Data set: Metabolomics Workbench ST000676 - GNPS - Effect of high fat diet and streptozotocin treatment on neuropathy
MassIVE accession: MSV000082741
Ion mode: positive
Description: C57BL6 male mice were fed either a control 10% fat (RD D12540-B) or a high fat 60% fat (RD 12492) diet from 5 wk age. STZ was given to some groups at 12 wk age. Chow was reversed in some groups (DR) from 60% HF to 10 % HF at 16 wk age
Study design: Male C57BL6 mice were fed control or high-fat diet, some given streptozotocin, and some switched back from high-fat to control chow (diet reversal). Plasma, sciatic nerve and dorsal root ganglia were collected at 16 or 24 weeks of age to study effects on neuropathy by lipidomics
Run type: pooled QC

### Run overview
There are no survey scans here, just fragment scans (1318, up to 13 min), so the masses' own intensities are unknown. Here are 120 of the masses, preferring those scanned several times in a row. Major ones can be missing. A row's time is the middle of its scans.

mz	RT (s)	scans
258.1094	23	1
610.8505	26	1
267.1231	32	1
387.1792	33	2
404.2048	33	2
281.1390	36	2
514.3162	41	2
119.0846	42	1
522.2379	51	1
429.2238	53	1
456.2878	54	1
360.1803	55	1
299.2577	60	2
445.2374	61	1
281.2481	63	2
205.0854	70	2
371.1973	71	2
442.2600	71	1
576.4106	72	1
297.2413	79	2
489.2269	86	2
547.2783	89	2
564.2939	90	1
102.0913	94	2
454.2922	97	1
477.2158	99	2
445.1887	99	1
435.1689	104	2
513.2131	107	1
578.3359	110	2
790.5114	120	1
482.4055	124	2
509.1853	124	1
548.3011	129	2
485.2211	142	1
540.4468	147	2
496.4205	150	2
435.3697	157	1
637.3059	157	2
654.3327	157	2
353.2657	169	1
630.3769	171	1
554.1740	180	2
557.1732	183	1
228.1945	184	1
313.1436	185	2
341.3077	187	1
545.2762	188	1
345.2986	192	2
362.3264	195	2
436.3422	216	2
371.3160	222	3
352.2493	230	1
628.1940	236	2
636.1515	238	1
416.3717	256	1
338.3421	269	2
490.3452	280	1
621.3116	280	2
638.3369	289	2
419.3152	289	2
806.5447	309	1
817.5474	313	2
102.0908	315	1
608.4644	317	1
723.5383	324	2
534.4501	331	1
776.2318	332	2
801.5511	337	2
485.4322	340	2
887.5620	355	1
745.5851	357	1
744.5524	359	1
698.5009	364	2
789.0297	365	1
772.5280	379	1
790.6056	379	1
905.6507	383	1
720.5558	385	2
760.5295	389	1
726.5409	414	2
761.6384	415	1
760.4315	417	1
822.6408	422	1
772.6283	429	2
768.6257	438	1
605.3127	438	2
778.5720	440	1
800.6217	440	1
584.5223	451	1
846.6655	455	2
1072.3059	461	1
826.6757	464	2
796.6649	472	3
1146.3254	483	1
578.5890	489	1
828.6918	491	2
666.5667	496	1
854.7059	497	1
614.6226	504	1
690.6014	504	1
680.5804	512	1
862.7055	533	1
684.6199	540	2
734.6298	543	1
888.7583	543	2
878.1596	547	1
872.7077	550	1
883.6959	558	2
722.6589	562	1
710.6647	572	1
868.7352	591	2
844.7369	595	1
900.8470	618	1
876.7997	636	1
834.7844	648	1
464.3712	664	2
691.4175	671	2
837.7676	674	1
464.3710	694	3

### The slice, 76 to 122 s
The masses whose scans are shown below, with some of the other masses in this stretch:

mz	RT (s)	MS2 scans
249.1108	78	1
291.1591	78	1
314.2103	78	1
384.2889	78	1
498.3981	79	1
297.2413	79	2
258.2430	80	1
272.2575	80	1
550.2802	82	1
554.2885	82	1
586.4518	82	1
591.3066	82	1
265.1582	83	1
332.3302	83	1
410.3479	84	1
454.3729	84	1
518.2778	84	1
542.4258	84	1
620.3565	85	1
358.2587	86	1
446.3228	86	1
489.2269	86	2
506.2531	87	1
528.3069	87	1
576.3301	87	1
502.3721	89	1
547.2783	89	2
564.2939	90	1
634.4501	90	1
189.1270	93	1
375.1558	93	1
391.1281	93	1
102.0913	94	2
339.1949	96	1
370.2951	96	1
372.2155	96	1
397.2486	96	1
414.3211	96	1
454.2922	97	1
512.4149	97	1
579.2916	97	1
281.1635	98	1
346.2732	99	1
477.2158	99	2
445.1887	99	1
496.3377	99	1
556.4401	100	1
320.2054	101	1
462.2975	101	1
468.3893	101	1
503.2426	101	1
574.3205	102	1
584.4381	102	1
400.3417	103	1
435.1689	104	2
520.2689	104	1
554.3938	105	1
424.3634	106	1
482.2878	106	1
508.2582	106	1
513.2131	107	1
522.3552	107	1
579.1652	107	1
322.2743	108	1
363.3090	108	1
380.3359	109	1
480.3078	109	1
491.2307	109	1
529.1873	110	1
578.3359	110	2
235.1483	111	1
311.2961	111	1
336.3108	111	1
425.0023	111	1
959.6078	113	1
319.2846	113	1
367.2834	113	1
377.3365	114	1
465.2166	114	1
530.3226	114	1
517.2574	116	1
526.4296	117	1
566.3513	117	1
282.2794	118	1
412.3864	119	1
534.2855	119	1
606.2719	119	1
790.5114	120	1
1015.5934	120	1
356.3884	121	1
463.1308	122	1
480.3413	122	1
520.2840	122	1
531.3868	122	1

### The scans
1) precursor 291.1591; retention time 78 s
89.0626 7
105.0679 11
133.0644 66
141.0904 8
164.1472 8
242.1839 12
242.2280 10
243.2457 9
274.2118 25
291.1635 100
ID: No confident match or formula.

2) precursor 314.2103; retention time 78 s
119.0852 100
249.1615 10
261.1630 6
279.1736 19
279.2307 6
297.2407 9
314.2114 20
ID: Likely formula C20H24O2 ([M+NH4]+, ion C20H28NO2+).
Assigned peaks:
m/z 314.2114 C20H28NO2+ (precursor)
m/z 279.1736 C20H23O+ loss of H2O + NH3
m/z 261.1630 C20H21+ loss of 2 H2O + NH3
m/z 119.0852 C9H11+

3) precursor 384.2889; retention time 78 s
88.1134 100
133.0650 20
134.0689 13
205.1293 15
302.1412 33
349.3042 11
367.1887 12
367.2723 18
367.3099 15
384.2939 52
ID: Tentative composition C25H38NO2+.

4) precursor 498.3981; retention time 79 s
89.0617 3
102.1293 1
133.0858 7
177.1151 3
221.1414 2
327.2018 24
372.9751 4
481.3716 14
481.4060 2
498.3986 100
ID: Likely formula C25H52O8 ([M+NH4]+, ion C25H56NO8+). Class: Organooxygen compounds.
Assigned peaks:
m/z 498.3986 C25H56NO8+ (precursor)
m/z 481.3716 C25H53O8+ loss of NH3
m/z 327.2018 C14H31O8+
m/z 177.1151 C11H15NO+•
m/z 133.0858 C6H13O3+

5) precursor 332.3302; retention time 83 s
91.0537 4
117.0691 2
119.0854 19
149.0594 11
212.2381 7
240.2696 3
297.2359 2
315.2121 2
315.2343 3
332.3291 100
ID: Composition C23H42N+; not identified further.
Assigned peaks:
m/z 332.3291 C23H42N+ (precursor)
m/z 240.2696 C16H34N+ loss of C7H8
m/z 212.2381 C14H30N+
m/z 119.0854 C9H11+
m/z 117.0691 C9H9+
m/z 91.0537 C7H7+

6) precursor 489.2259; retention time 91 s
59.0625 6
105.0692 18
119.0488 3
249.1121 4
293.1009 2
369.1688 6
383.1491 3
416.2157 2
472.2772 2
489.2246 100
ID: Fragments with one fitting formula: 105.0692 C8H9+.

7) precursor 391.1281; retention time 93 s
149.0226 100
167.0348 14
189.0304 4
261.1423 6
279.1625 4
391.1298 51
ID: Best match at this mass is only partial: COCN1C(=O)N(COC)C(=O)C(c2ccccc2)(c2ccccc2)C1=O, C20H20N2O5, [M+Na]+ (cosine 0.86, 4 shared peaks).

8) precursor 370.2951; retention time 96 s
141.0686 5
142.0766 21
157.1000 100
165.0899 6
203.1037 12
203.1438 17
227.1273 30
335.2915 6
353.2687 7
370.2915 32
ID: Tentative composition C21H40NO4+.
Assigned peaks:
m/z 370.2915 C21H40NO4+ (precursor)
m/z 353.2687 C21H37O4+ loss of NH3
m/z 227.1273 C12H19O4+
m/z 203.1438 C14H19O+
m/z 165.0899 C10H13O2+
m/z 157.1000 C12H13+
m/z 142.0766 C11H10+•

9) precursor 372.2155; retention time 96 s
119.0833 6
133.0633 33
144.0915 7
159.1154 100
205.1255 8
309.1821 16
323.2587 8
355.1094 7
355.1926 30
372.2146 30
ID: Tentative composition C22H30NO4+. A better scan would help confirm this.

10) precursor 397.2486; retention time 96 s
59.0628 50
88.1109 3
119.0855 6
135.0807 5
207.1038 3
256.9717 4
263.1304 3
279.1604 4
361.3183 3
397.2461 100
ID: Fragments with one fitting formula: 135.0807 C9H11O+, 119.0855 C9H11+.

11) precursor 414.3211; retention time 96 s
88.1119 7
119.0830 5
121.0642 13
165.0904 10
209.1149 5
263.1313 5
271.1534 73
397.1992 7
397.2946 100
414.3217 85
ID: Likely formula C23H40O5 ([M+NH4]+, ion C23H44NO5+).
Chance of each structure for C23H40O5 [M+NH4]+:
CCCCCCC(C)(C)c1ccc(OCCOCCOCCOCCO)cc1, p=0.31
nonoxynol 4, CCCCCCCCCc1ccc(OCCOCCOCCOCCO)cc1, p=0.18
CC(C)CCCCCCc1ccc(OCCOCCOCCOCCO)cc1, p=0.05
CCCCCC(C)(CC)c1ccc(OCCOCCOCCOCCO)cc1, p=0.03
something else, p=0.43
Assigned peaks:
m/z 414.3217 C23H44NO5+ (precursor)
m/z 397.2946 C23H41O5+ loss of NH3
m/z 271.1534 C14H23O5+
m/z 165.0904 C10H13O2+
m/z 121.0642 C8H9O+

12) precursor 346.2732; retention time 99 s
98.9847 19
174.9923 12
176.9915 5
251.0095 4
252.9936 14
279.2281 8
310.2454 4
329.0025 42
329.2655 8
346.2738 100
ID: Tentative composition C22H36NO2+. A better scan would help confirm this.

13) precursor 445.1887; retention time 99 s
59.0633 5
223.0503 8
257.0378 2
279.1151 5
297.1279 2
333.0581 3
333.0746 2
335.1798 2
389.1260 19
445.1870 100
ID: Candidate ion formulas, none certain: C22H29N4O4S+ 0.09. Mass differences fit C4H8 to 389.1260.

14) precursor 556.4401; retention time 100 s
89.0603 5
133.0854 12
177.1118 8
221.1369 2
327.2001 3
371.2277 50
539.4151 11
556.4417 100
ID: [M+NH4]+ of C28H58O9; probably Octaethylene glycol monododecyl ether, CCCCCCCCCCCCOCCOCCOCCOCCOCCOCCOCCOCCO or a near isomer. Class: Organooxygen compounds.
Assigned peaks:
m/z 556.4417 C28H62NO9+ (precursor)
m/z 539.4151 C28H59O9+ loss of NH3
m/z 371.2277 C16H35O9+
m/z 327.2001 C14H31O8+
m/z 221.1369 C10H21O5+
m/z 177.1118 C8H17O4+
m/z 133.0854 C6H13O3+
m/z 89.0603 C4H9O2+

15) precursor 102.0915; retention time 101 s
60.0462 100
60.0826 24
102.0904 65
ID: Tentative composition C5H12NO+.

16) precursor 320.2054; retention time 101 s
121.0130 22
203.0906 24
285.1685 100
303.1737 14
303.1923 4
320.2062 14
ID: Candidate ion formulas, none certain: C15H30NO6+ 0.67. Under C15H30NO6+: fragment formulas: 285.1685 C15H25O5+, 203.0906 C9H15O5+, 121.0130 C3H5O5+. Mass differences fit H2O + NH3 to 285.1685.

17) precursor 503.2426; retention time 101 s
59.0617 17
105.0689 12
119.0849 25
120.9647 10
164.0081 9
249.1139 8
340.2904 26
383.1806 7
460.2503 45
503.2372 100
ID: Fragments with one fitting formula: 119.0849 C9H11+, 105.0689 C8H9+.

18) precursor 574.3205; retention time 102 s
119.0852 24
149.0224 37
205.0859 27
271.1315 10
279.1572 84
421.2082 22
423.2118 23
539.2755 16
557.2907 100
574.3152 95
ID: Fragments with one fitting formula: 119.0852 C9H11+.

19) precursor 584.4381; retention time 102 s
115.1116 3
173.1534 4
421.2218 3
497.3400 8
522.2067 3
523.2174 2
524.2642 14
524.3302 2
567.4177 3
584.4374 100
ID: No annotation.

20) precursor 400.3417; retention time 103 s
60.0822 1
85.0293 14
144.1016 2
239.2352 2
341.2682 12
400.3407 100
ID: Lipid CAR 16:0 (C23H46NO4, [M]+), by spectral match. Branching and the place of the chain on the backbone are not determined. Compound class: acylcarnitine.
Assigned peaks:
m/z 400.3407 C23H46NO4+ (precursor)
m/z 341.2682 C20H37O4+ loss of C3H9N
m/z 239.2352 C16H31O+
m/z 144.1016 C7H14NO2+

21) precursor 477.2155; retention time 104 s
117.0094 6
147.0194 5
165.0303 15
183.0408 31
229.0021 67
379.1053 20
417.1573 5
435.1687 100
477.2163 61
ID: Tentative composition C22H39O7P2+.
Assigned peaks:
m/z 477.2163 C22H39O7P2+ (precursor)
m/z 435.1687 C19H33O7P2+ loss of C3H6
m/z 417.1573 C19H31O6P2+ loss of C3H8O
m/z 379.1053 C15H25O7P2+ loss of C7H14
m/z 229.0021 C5H11O6P2+
m/z 165.0303 C5H10O4P+
m/z 147.0194 C5H8O3P+

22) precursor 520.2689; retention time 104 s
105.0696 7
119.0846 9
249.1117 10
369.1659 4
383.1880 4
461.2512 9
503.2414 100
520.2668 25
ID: Tentative composition C31H38NO6+.
Assigned peaks:
m/z 520.2668 C31H38NO6+ (precursor)
m/z 503.2414 C31H35O6+ loss of NH3
m/z 249.1117 C14H17O4+
m/z 119.0846 C9H11+
m/z 105.0696 C8H9+

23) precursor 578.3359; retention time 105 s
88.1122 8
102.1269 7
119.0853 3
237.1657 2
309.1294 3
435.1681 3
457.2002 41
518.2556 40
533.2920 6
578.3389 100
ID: Fragments with one fitting formula: 119.0853 C9H11+, 102.1269 C6H16N+, 88.1122 C5H14N+.

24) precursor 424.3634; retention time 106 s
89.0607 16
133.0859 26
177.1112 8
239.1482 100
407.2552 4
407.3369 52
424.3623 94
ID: [M+NH4]+ of C22H46O6; probably Laureth-5, CCCCCCCCCCCCOCCOCCOCCOCCOCCO or a near isomer. Class: Organooxygen compounds.
Assigned peaks:
m/z 424.3623 C22H50NO6+ (precursor)
m/z 407.3369 C22H47O6+ loss of NH3
m/z 239.1482 C10H23O6+

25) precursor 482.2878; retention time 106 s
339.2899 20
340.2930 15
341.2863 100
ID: Tentative composition C22H45NO8P+. A better scan would help confirm this.

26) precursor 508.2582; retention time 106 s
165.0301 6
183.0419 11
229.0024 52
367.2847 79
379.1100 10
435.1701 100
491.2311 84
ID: Mass differences fit NH3 to 491.2311.

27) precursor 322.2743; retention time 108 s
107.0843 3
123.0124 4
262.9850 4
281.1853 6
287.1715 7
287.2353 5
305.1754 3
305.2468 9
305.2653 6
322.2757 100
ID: Composition C20H36NO2+; not identified further.

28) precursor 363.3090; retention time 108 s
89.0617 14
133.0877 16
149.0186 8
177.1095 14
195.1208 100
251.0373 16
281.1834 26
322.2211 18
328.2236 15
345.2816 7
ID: Composition C20H43O5+; not identified further. A better scan would help confirm this.

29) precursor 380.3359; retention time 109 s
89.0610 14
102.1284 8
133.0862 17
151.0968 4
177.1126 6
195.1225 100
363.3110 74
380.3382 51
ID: [M+NH4]+ of C20H42O5; probably 3,6,9,12-Tetraoxatetracosan-1-ol, CCCCCCCCCCCCOCCOCCOCCOCCO or a near isomer. Class: Organooxygen compounds.
Assigned peaks:
m/z 380.3382 C20H46NO5+ (precursor)
m/z 363.3110 C20H43O5+ loss of NH3
m/z 195.1225 C8H19O5+
m/z 151.0968 C6H15O4+

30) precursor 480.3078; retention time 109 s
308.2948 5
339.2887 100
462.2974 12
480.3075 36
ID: Lipid: LPE 18:1 (C23H46NO7P, [M+H]+). The chain is known only by its carbons and double bonds.
Assigned peaks:
m/z 480.3075 C23H47NO7P+ (precursor)
m/z 462.2974 C23H45NO6P+ loss of H2O
m/z 339.2887 C21H39O3+
m/z 308.2948 C20H38NO+

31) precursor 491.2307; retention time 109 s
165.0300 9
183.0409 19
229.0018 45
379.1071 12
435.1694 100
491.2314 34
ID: Tentative composition C23H41O7P2+. Class: Benzene and substituted derivatives.
Assigned peaks:
m/z 491.2314 C23H41O7P2+ (precursor)
m/z 435.1694 C19H33O7P2+ loss of C4H8
m/z 379.1071 C15H25O7P2+
m/z 229.0018 C5H11O6P2+
m/z 165.0300 C5H10O4P+

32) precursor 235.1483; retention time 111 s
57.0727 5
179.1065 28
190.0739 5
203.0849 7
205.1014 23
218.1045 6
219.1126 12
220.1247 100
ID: Composition C18H19+; not identified further. Possibly formed in the source.
Assigned peaks:
m/z 220.1247 C17H16+•
m/z 205.1014 C16H13+ loss of C2H6

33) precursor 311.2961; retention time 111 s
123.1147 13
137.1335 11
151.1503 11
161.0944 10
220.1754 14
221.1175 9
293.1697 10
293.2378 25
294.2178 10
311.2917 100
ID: Unknown.

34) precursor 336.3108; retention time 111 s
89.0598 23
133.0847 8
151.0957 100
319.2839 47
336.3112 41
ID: [M+NH4]+ of C18H38O4; probably Triethylene Glycol Monododecyl Ether, CCCCCCCCCCCCOCCOCCOCCO or a near isomer.
Assigned peaks:
m/z 336.3112 C18H42NO4+ (precursor)
m/z 319.2839 C18H39O4+ loss of NH3
m/z 151.0957 C6H15O4+

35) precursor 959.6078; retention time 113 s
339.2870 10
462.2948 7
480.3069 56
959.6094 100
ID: Comes out with scan 30, and together they fit one molecule, C23H46NO7P, as [M+H]+ there and [2M+H]+ here. So this ion is probably C46H93N2O14P2+.
Assigned peaks:
m/z 959.6094 C46H93N2O14P2+ (precursor)
m/z 480.3069 C23H47NO7P+
m/z 462.2948 C23H45NO6P+
m/z 339.2870 C21H39O3+

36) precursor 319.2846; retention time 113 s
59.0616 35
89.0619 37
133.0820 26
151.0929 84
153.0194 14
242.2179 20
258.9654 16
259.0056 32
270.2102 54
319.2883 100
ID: Elutes with scan 34, and together they fit one molecule, C18H38O4, as [M+NH4]+ there and [M+H]+ here. The ion is then C18H39O4+.

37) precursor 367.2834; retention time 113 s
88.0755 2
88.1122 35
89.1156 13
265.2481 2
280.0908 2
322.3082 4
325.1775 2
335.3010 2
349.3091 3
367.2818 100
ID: Fragments with one fitting formula: 88.1122 C5H14N+, 88.0755 C4H10NO+.

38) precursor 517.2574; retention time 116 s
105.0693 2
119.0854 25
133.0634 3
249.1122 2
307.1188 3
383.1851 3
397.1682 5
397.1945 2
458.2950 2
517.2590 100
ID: Fragments with one fitting formula: 119.0854 C9H11+, 105.0693 C8H9+.

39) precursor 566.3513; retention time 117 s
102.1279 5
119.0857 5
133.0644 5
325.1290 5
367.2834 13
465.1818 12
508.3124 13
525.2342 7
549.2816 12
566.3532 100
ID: Fragments with one fitting formula: 119.0857 C9H11+, 102.1279 C6H16N+.

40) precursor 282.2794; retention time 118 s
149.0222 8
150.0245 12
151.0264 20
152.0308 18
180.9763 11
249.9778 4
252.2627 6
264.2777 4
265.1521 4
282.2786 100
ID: Tentative composition C18H36NO+.

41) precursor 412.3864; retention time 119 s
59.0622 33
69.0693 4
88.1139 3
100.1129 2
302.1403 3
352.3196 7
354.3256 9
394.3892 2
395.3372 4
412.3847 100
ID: Fragments with one fitting formula: 100.1129 C6H14N+, 69.0693 C5H9+.

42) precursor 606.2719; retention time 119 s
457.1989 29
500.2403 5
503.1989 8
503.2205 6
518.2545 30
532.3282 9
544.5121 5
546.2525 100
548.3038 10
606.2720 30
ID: Candidate ion formulas, none certain: C31H44NO9S+ 0.21. Mass differences fit C2H4O2 to 546.2525.

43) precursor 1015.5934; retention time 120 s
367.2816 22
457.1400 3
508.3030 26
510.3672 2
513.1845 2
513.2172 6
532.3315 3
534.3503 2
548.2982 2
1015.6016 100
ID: A weak lead: PE 19:1, C24H46NO8P, [2M+H]+. Another ion of the same compound would help confirm this.

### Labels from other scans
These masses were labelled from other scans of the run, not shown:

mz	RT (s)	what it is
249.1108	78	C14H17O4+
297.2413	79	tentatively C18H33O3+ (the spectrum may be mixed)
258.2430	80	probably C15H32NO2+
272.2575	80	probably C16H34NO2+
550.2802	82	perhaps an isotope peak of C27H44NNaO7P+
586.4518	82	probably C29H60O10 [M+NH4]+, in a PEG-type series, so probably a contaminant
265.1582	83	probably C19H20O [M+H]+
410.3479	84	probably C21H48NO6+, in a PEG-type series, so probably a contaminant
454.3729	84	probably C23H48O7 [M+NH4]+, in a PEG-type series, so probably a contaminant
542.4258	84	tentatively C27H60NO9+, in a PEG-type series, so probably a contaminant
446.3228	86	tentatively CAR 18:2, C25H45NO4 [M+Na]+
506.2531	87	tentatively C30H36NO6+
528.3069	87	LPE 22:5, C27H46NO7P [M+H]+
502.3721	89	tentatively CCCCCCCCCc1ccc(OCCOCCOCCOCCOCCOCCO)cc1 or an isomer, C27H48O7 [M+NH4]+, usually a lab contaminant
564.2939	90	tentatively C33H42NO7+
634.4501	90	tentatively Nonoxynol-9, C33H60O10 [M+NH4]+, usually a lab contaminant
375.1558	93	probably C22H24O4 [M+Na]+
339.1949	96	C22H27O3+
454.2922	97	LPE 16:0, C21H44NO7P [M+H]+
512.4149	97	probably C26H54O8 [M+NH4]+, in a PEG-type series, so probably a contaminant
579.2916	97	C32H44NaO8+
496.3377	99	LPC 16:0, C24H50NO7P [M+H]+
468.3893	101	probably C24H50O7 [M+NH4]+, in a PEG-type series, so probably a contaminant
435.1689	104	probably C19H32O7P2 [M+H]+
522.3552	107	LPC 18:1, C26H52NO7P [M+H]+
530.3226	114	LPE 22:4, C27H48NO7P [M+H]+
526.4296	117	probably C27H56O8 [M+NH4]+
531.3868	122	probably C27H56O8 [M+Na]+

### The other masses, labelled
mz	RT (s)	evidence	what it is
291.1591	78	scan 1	unknown
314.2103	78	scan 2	probably C20H24O2 [M+NH4]+
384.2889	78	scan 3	tentatively C25H38NO2+
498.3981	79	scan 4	probably C25H52O8 [M+NH4]+, in a PEG-type series, so probably a contaminant
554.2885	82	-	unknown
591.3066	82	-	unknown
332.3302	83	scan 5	C23H42N+
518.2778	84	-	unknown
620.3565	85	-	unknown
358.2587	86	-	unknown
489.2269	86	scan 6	unknown
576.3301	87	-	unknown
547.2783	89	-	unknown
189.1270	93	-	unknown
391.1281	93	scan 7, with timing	probably [M+K]+ of the molecule that gives 375.1558 (C22H24O4)
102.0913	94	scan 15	tentatively C5H12NO+
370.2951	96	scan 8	tentatively C21H40NO4+
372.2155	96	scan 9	tentatively C22H30NO4+
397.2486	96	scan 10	unknown
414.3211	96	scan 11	probably C23H40O5 [M+NH4]+
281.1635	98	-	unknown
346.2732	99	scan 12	tentatively C22H36NO2+
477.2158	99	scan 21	tentatively C22H39O7P2+
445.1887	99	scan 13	unknown
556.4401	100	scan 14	likely Octaethylene glycol monododecyl ether or an isomer, C28H58O9 [M+NH4]+, usually a lab contaminant
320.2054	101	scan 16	unknown
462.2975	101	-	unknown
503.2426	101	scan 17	unknown
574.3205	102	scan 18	unknown
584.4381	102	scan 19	unknown
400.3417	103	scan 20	putatively CAR 16:0, C23H46NO4 [M]+
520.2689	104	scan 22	tentatively C31H38NO6+
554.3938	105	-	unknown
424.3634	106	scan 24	likely Laureth-5 or an isomer, C22H46O6 [M+NH4]+, usually a lab contaminant
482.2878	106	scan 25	tentatively C22H45NO8P+
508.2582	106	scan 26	unknown
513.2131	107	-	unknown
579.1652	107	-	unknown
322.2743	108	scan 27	probably C20H36NO2+
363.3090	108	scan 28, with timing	probably [M+H]+ of the molecule that gives 380.3359 (likely 3,6,9,12-Tetraoxatetracosan-1-ol or an isomer), usually a lab contaminant
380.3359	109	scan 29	likely 3,6,9,12-Tetraoxatetracosan-1-ol or an isomer, C20H42O5 [M+NH4]+, usually a lab contaminant
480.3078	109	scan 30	LPE 18:1, C23H46NO7P [M+H]+
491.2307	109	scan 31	tentatively C23H41O7P2+
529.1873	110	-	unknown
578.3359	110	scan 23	unknown
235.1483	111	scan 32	probably C18H19+
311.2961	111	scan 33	unknown
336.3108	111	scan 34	likely Triethylene Glycol Monododecyl Ether or an isomer, C18H38O4 [M+NH4]+, usually a lab contaminant
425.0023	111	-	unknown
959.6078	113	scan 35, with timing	probably [2M+H]+ of the molecule that gives 480.3078 (LPE 18:1)
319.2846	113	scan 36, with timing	probably [M+H]+ of the molecule that gives 336.3108 (likely Triethylene Glycol Monododecyl Ether or an isomer), usually a lab contaminant
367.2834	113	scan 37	unknown
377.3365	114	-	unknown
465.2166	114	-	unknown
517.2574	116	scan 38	unknown
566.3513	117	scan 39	unknown
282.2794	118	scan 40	tentatively C18H36NO+
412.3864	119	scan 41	unknown
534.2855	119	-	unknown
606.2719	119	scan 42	unknown
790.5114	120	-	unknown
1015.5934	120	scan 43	tentatively PE 19:1, C24H46NO8P [2M+H]+
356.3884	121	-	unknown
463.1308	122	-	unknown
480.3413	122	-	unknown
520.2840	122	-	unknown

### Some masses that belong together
- At 93 s, 2 masses probably come from one molecule, C22H24O4: 375.1558 [M+Na]+ and 391.1281 [M+K]+.
- At 109 s, 2 masses probably come from one molecule, likely 3,6,9,12-Tetraoxatetracosan-1-ol or an isomer (C20H42O5), usually a lab contaminant: 380.3359 [M+NH4]+ and 363.3090 [M+H]+.
- At 109 s, 2 masses probably come from one molecule, LPE 18:1 (C23H46NO7P): 480.3078 [M+H]+ and 959.6078 [2M+H]+.
- At 111 s, 2 masses probably come from one molecule, likely Triethylene Glycol Monododecyl Ether or an isomer (C18H38O4), usually a lab contaminant: 336.3108 [M+NH4]+ and 319.2846 [M+H]+.